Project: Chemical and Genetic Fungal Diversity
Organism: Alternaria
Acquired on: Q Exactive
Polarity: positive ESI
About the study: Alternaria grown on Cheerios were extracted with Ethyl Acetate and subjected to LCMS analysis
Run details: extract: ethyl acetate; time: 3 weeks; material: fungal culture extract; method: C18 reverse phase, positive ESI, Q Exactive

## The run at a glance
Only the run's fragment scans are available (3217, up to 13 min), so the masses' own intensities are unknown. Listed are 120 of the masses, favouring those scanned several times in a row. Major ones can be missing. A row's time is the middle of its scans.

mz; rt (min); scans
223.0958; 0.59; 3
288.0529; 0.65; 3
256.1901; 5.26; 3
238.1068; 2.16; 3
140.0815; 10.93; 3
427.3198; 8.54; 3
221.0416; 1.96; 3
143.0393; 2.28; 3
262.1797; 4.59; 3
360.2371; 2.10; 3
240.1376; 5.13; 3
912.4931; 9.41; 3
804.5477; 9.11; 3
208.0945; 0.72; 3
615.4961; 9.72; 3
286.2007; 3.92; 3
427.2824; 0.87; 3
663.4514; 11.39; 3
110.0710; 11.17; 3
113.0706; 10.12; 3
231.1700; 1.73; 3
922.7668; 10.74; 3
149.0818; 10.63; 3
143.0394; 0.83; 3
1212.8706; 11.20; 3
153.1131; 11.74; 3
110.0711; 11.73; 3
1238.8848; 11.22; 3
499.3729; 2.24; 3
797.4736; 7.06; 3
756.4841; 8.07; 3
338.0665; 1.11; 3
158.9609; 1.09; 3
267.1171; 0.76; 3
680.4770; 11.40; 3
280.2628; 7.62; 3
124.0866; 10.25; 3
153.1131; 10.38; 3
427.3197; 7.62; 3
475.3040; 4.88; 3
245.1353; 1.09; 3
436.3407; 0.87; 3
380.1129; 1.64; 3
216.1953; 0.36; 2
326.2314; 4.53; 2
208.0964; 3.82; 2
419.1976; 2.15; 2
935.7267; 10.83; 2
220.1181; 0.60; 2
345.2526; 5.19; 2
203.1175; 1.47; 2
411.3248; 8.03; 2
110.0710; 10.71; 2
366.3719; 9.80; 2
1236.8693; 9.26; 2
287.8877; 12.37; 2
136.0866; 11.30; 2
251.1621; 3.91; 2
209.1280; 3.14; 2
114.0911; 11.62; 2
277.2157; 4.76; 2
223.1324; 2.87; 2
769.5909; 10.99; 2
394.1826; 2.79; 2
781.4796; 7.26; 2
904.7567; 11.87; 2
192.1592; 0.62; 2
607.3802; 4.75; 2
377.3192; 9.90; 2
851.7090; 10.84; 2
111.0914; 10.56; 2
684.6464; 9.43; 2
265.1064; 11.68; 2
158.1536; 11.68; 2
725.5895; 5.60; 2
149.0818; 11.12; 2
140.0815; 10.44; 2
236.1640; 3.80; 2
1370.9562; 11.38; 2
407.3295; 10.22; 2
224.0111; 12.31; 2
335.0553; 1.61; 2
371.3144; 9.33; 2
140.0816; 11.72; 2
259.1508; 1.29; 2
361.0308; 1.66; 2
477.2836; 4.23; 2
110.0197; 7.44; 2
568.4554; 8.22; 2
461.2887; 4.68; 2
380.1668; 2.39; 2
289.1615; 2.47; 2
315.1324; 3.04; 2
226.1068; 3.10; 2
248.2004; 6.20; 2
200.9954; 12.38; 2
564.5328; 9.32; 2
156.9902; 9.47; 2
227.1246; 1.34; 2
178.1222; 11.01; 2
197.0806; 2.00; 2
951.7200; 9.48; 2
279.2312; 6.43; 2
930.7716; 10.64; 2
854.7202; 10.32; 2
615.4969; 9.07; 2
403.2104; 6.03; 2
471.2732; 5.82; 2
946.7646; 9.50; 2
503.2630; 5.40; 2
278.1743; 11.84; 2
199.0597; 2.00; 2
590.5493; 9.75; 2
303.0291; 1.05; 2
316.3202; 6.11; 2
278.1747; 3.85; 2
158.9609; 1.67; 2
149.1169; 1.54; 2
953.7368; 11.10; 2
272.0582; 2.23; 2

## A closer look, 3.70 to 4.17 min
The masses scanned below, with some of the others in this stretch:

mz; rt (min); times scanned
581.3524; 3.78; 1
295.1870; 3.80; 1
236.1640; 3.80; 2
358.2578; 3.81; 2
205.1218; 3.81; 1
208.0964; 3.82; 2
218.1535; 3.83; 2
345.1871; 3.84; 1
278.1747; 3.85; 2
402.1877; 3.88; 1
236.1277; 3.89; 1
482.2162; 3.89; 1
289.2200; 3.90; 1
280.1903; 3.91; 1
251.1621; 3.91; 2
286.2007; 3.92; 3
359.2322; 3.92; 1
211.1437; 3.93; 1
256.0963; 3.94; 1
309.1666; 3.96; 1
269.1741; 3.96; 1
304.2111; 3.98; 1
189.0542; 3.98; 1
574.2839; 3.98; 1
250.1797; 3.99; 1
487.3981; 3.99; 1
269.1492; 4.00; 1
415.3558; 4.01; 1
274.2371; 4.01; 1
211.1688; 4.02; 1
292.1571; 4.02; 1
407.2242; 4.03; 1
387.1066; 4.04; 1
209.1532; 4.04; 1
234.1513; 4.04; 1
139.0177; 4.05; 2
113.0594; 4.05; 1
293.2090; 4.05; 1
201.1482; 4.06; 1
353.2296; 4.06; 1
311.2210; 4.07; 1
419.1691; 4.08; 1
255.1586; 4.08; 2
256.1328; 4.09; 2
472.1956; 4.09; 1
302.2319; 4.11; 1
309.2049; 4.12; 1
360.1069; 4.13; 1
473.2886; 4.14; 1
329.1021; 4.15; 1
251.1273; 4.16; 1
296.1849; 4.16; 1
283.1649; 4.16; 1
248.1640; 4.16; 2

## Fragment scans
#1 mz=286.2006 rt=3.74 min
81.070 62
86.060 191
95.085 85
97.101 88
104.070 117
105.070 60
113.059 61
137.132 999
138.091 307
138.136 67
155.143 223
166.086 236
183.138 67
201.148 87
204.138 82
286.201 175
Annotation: The ion is C15H28NO4+.
Peak assignments:
81.070: C6H9+
86.060: C4H8NO+
95.085: C7H11+
97.101: C7H13+
104.070: C4H10NO2+
105.070: C8H9+
113.059: C6H9O2+
137.132: C10H17+
138.091: C8H12NO+
155.143: C10H19O+
183.138: C11H19O2+
201.148: C11H21O3+
204.138: C13H18NO+
286.201: C15H28NO4+ (precursor)

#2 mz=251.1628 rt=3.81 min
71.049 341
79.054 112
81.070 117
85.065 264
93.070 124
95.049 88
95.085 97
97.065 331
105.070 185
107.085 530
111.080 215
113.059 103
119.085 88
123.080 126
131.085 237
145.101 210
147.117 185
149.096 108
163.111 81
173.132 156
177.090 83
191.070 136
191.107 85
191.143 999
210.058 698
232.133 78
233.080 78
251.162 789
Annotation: Precursor loses C2H4O2 to 191.143. Low-mass fragments fit 173.132 C13H17+, 163.111 C11H15O+, 149.096 C10H13O+, 147.117 C11H15+, 145.101 C11H13+, 131.085 C10H11+, 123.080 C8H11O+, 119.085 C9H11+, 113.059 C6H9O2+, 111.080 C7H11O+, 107.085 C8H11+, 105.070 C8H9+, 97.065 C6H9O+, 95.085 C7H11+, 95.049 C6H7O+, 93.070 C7H9+, 85.065 C5H9O+, 81.070 C6H9+, 79.054 C6H7+, 71.049 C4H7O+.

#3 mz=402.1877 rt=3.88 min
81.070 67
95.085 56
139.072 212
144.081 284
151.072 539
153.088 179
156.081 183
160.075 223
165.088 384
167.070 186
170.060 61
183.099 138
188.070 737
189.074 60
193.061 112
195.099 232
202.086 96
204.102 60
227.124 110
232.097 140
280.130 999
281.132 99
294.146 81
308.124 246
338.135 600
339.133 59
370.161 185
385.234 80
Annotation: Precursor loses CH4O to 370.161. Low-mass fragments fit 156.081 C11H10N+, 144.081 C10H10N+, 95.085 C7H11+, 81.070 C6H9+.

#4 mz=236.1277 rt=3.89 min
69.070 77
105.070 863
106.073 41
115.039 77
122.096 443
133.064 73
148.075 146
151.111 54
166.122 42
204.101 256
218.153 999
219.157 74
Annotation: Ion formula probably C13H18NO3+.
Chance of each structure for C13H17NO3 [M+H]+:
methyl 4-oxo-4-(2-phenylethylamino)butanoate, COC(=O)CCC(=O)NCCc1ccccc1 (in silico), p=8%
5-oxo-5-(2-phenylethylamino)pentanoic acid, O=C(O)CCCC(=O)NCCc1ccccc1, p=7%
something else, p=85%
Peak assignments:
69.070: C5H9+
105.070: C8H9+
115.039: C5H7O3+
122.096: C8H12N+
133.064: C9H9O+
148.075: C9H10NO+
151.111: C10H15O+
166.122: C10H16NO+
204.101: C12H14NO2+

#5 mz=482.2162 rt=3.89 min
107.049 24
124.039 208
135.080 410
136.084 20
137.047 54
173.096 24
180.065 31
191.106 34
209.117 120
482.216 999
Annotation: Low-mass fragments fit 135.080 C9H11O+, 124.039 C6H6NO2+, 107.049 C7H7O+.

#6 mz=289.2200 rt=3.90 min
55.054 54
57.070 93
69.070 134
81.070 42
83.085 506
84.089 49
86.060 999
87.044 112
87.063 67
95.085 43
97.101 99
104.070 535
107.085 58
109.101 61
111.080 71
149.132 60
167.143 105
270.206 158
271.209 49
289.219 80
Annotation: Low-mass fragments fit 97.101 C7H13+, 87.044 C4H7O2+, 86.060 C4H8NO+, 83.085 C6H11+, 69.070 C5H9+, 57.070 C4H9+, 55.054 C4H7+.

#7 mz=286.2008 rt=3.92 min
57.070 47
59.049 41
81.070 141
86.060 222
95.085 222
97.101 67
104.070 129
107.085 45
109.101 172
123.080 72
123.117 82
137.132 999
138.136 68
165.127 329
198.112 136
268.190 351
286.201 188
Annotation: The ion is C15H28NO4+.
Peak assignments:
57.070: C4H9+
59.049: C3H7O+
81.070: C6H9+
86.060: C4H8NO+
95.085: C7H11+
97.101: C7H13+
104.070: C4H10NO2+
107.085: C8H11+
109.101: C8H13+
123.080: C8H11O+
123.117: C9H15+
137.132: C10H17+
165.127: C11H17O+
198.112: C10H16NO3+
268.190: C15H26NO3+
286.201: C15H28NO4+ (precursor)

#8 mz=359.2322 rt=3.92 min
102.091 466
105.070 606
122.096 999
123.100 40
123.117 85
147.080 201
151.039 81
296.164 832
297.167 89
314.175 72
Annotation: Ion formula probably C21H31N2O3+. This ion alone may not settle the call.
Peak assignments:
102.091: C5H12NO+
105.070: C8H9+
122.096: C8H12N+
123.117: C9H15+
147.080: C10H11O+
151.039: C8H7O3+
296.164: C19H22NO2+
314.175: C19H24NO3+

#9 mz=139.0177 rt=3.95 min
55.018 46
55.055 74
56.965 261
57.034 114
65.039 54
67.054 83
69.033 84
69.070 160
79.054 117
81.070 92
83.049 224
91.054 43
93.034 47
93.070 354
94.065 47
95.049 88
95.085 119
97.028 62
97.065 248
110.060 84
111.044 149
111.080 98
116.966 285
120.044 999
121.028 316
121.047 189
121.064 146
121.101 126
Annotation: Reads as calcium adduct ion (CaC4H7N2O+). A better scan would help confirm this.

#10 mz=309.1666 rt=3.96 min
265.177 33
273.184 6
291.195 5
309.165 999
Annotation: Ion formula probably C15H26NaO5+.
Peak assignments:
265.177: C14H26NaO3+
309.165: C15H26NaO5+ (precursor)

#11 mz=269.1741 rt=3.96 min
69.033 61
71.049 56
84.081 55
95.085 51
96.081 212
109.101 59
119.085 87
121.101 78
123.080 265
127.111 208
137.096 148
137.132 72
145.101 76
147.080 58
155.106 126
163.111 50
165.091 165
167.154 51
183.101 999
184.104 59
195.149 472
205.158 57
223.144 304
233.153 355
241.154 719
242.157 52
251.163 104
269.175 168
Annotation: Likely formula C15H24O4 ([M+H]+, ion C15H25O4+). A better scan would help confirm this.
Peak assignments:
69.033: C4H5O+
71.049: C4H7O+
95.085: C7H11+
109.101: C8H13+
119.085: C9H11+
123.080: C8H11O+
127.111: C8H15O+
137.096: C9H13O+
137.132: C10H17+
145.101: C11H13+
147.080: C10H11O+
155.106: C9H15O2+
163.111: C11H15O+
165.091: C10H13O2+
183.101: C10H15O3+
205.158: C14H21O+
233.153: C15H21O2+
251.163: C15H23O3+
269.175: C15H25O4+ (precursor)

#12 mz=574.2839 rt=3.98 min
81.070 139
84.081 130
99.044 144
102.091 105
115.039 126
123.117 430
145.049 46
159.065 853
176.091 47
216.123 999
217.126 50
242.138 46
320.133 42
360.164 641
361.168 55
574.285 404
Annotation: Ion formula probably C27H44NO12+.
Peak assignments:
81.070: C6H9+
84.081: C5H10N+
99.044: C5H7O2+
102.091: C5H12NO+
115.039: C5H7O3+
123.117: C9H15+
145.049: C6H9O4+
159.065: C7H11O4+
176.091: C7H14NO4+
216.123: C10H18NO4+
242.138: C12H20NO4+
320.133: C13H22NO8+
360.164: C16H26NO8+
574.285: C27H44NO12+ (precursor)

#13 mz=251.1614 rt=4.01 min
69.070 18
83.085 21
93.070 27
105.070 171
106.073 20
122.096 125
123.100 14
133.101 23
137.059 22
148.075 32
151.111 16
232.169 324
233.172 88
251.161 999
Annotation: Ion formula probably C13H24NaO3+. This ion alone may not settle the call.

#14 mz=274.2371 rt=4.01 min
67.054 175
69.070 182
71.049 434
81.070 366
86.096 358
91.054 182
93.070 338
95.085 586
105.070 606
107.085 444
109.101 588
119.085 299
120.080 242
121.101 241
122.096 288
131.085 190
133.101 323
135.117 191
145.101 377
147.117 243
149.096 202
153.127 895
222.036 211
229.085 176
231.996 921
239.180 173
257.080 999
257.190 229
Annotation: Low-mass fragments fit 86.096 C5H12N+, 71.049 C4H7O+, 69.070 C5H9+, 67.054 C5H7+.

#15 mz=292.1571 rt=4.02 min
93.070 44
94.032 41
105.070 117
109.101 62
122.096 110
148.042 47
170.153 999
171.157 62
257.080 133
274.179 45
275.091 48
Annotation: Formula candidates: C13H26NO4S+, score 0.45. Low-mass fragments fit 170.153 C10H20NO+, 122.096 C8H12N+, 109.101 C8H13+, 105.070 C8H9+.

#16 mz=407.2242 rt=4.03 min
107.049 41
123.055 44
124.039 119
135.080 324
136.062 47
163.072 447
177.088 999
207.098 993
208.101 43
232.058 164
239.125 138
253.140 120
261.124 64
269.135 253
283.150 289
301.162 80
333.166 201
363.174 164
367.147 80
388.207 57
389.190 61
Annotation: Level 3: related to the [M+H]+ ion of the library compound, COCN(CO)c1nc(N(COC)COC)nc(N(COC)COC)n1, with +CH2O (+30.0106 Da). Likely C15H30N6O7, observed as [M+H]+. The scaffold is a hypothesis.
Peak assignments:
135.080: C9H11O+
163.072: C6H7N6+
177.088: C7H9N6+
207.098: C8H11N6O+
301.162: C11H21N6O4+

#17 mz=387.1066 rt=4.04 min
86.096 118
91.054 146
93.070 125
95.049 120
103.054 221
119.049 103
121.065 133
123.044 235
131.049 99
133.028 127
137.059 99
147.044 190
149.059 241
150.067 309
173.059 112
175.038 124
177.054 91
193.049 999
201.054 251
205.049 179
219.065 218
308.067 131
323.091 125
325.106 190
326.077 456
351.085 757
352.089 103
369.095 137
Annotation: Formula only (level 4): C20H18O8, [M+H]+.
Peak assignments:
91.054: C7H7+
93.070: C7H9+
95.049: C6H7O+
103.054: C8H7+
119.049: C8H7O+
121.065: C8H9O+
123.044: C7H7O2+
131.049: C9H7O+
133.028: C8H5O2+
137.059: C8H9O2+
147.044: C9H7O2+
149.059: C9H9O2+
150.067: C9H10O2+•
173.059: C11H9O2+
175.038: C10H7O3+
177.054: C10H9O3+
193.049: C10H9O4+
201.054: C12H9O3+
205.049: C11H9O4+
219.065: C12H11O4+
308.067: C18H12O5+•
323.091: C19H15O5+
325.106: C19H17O5+
326.077: C18H14O6+•
351.085: C20H15O6+
369.095: C20H17O7+

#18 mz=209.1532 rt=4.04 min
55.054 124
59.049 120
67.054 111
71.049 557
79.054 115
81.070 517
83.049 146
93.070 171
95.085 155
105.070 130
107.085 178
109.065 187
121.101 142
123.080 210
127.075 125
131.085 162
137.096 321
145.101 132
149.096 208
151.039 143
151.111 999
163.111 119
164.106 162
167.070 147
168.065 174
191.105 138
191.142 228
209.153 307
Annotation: The ion is C13H21O2+.
Peak assignments:
55.054: C4H7+
59.049: C3H7O+
67.054: C5H7+
71.049: C4H7O+
79.054: C6H7+
81.070: C6H9+
83.049: C5H7O+
93.070: C7H9+
95.085: C7H11+
105.070: C8H9+
107.085: C8H11+
109.065: C7H9O+
123.080: C8H11O+
127.075: C7H11O2+
131.085: C10H11+
137.096: C9H13O+
145.101: C11H13+
149.096: C10H13O+
151.111: C10H15O+
163.111: C11H15O+
191.142: C13H19O+
209.153: C13H21O2+ (precursor)

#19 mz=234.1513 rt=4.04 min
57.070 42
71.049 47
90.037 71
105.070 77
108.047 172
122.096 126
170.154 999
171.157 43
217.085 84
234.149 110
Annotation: Likely formula C11H23NO2S ([M+H]+, ion C11H24NO2S+).
Peak assignments:
57.070: C4H9+
71.049: C4H7O+
90.037: C3H8NS+
105.070: C8H9+
108.047: C3H10NOS+
122.096: C8H12N+
170.154: C10H20NO+

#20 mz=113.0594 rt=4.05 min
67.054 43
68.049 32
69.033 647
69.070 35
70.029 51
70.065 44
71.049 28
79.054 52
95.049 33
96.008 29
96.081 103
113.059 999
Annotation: The ion is C6H9O2+.
Chance of each structure for C6H10O3 [M+H-H2O]+:
(Hydroxyethyl)methacrylate, C=C(C)C(=O)OCCO, p=39%
something else, p=61%
Peak assignments:
67.054: C5H7+
69.033: C4H5O+
69.070: C5H9+
71.049: C4H7O+
95.049: C6H7O+
113.059: C6H9O2+ (precursor)

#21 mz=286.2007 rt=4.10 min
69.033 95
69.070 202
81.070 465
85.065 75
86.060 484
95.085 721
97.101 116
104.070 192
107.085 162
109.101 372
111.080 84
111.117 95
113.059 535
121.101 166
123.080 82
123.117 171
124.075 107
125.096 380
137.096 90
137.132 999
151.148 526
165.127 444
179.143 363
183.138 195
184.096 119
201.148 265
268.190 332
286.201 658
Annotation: The ion is C15H28NO4+.
Peak assignments:
69.033: C4H5O+
69.070: C5H9+
81.070: C6H9+
85.065: C5H9O+
86.060: C4H8NO+
95.085: C7H11+
97.101: C7H13+
104.070: C4H10NO2+
107.085: C8H11+
109.101: C8H13+
111.080: C7H11O+
111.117: C8H15+
113.059: C6H9O2+
123.080: C8H11O+
123.117: C9H15+
124.075: C7H10NO+
125.096: C8H13O+
137.096: C9H13O+
137.132: C10H17+
151.148: C11H19+
165.127: C11H17O+
179.143: C12H19O+
183.138: C11H19O2+
184.096: C9H14NO3+
201.148: C11H21O3+
268.190: C15H26NO3+
286.201: C15H28NO4+ (precursor)

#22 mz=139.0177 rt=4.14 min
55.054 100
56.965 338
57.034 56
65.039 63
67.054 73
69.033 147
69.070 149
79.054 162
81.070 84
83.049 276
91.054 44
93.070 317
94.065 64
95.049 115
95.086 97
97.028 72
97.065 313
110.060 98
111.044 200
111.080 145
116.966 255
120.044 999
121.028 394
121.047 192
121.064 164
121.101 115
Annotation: Reads as calcium adduct ion (CaC4H7N2O+). A better scan would help confirm this.

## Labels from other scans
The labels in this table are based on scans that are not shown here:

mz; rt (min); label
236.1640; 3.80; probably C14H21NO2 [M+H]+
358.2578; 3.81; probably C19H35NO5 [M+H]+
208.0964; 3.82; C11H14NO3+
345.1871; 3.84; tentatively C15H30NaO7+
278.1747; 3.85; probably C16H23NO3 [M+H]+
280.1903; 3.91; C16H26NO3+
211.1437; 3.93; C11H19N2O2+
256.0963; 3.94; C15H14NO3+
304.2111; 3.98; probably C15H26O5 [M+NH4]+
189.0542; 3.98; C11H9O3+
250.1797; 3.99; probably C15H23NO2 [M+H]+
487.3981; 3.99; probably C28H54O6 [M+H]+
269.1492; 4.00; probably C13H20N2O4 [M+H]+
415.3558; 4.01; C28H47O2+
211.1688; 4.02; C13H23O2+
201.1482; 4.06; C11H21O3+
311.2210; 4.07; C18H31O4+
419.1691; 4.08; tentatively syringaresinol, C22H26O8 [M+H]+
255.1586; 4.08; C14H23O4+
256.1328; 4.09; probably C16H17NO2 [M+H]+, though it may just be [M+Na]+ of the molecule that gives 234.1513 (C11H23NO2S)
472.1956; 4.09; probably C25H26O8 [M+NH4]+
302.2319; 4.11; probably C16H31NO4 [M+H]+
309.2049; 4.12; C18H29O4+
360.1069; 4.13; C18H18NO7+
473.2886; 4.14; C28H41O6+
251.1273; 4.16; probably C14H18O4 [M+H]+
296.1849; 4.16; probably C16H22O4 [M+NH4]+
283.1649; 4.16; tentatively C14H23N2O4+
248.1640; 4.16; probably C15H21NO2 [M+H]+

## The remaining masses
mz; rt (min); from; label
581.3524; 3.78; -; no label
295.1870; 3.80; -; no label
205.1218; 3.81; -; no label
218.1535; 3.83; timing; probably [M+H-H2O]+ of the molecule that gives 236.1640 (C14H21NO2)
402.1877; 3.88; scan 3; no label
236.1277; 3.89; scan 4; tentatively C13H18NO3+
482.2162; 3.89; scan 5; no label
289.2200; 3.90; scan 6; no label
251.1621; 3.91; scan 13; tentatively C13H24NaO3+
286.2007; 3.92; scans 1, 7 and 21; C15H28NO4+
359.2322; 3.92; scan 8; tentatively C21H31N2O3+
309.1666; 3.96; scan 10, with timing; probably [M+Na]+ of the molecule that gives 304.2111 (C15H26O5)
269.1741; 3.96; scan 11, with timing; probably [M+H-H2O]+ of the molecule that gives 304.2111 (C15H26O5)
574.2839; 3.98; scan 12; tentatively C27H44NO12+
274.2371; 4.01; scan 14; no label
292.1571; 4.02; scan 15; no label
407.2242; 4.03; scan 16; probably C15H30N6O7 [M+H]+
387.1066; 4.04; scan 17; probably C20H18O8 [M+H]+
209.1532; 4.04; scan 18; C13H21O2+
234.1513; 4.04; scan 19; probably C11H23NO2S [M+H]+
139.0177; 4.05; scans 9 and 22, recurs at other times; probably a calcium adduct ion (perhaps background, or a peak's tail)
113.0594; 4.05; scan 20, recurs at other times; C6H9O2+ (perhaps background, or a peak's tail)
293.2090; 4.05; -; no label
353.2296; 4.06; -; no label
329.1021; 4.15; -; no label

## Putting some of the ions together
- At 3.80 min, 2 masses probably come from one molecule, C14H21NO2: 236.1640 [M+H]+ and 218.1535 [M+H-H2O]+.
- At 3.98 min, 3 masses probably come from one molecule, C15H26O5: 304.2111 [M+NH4]+, 309.1666 [M+Na]+ and 269.1741 [M+H-H2O]+.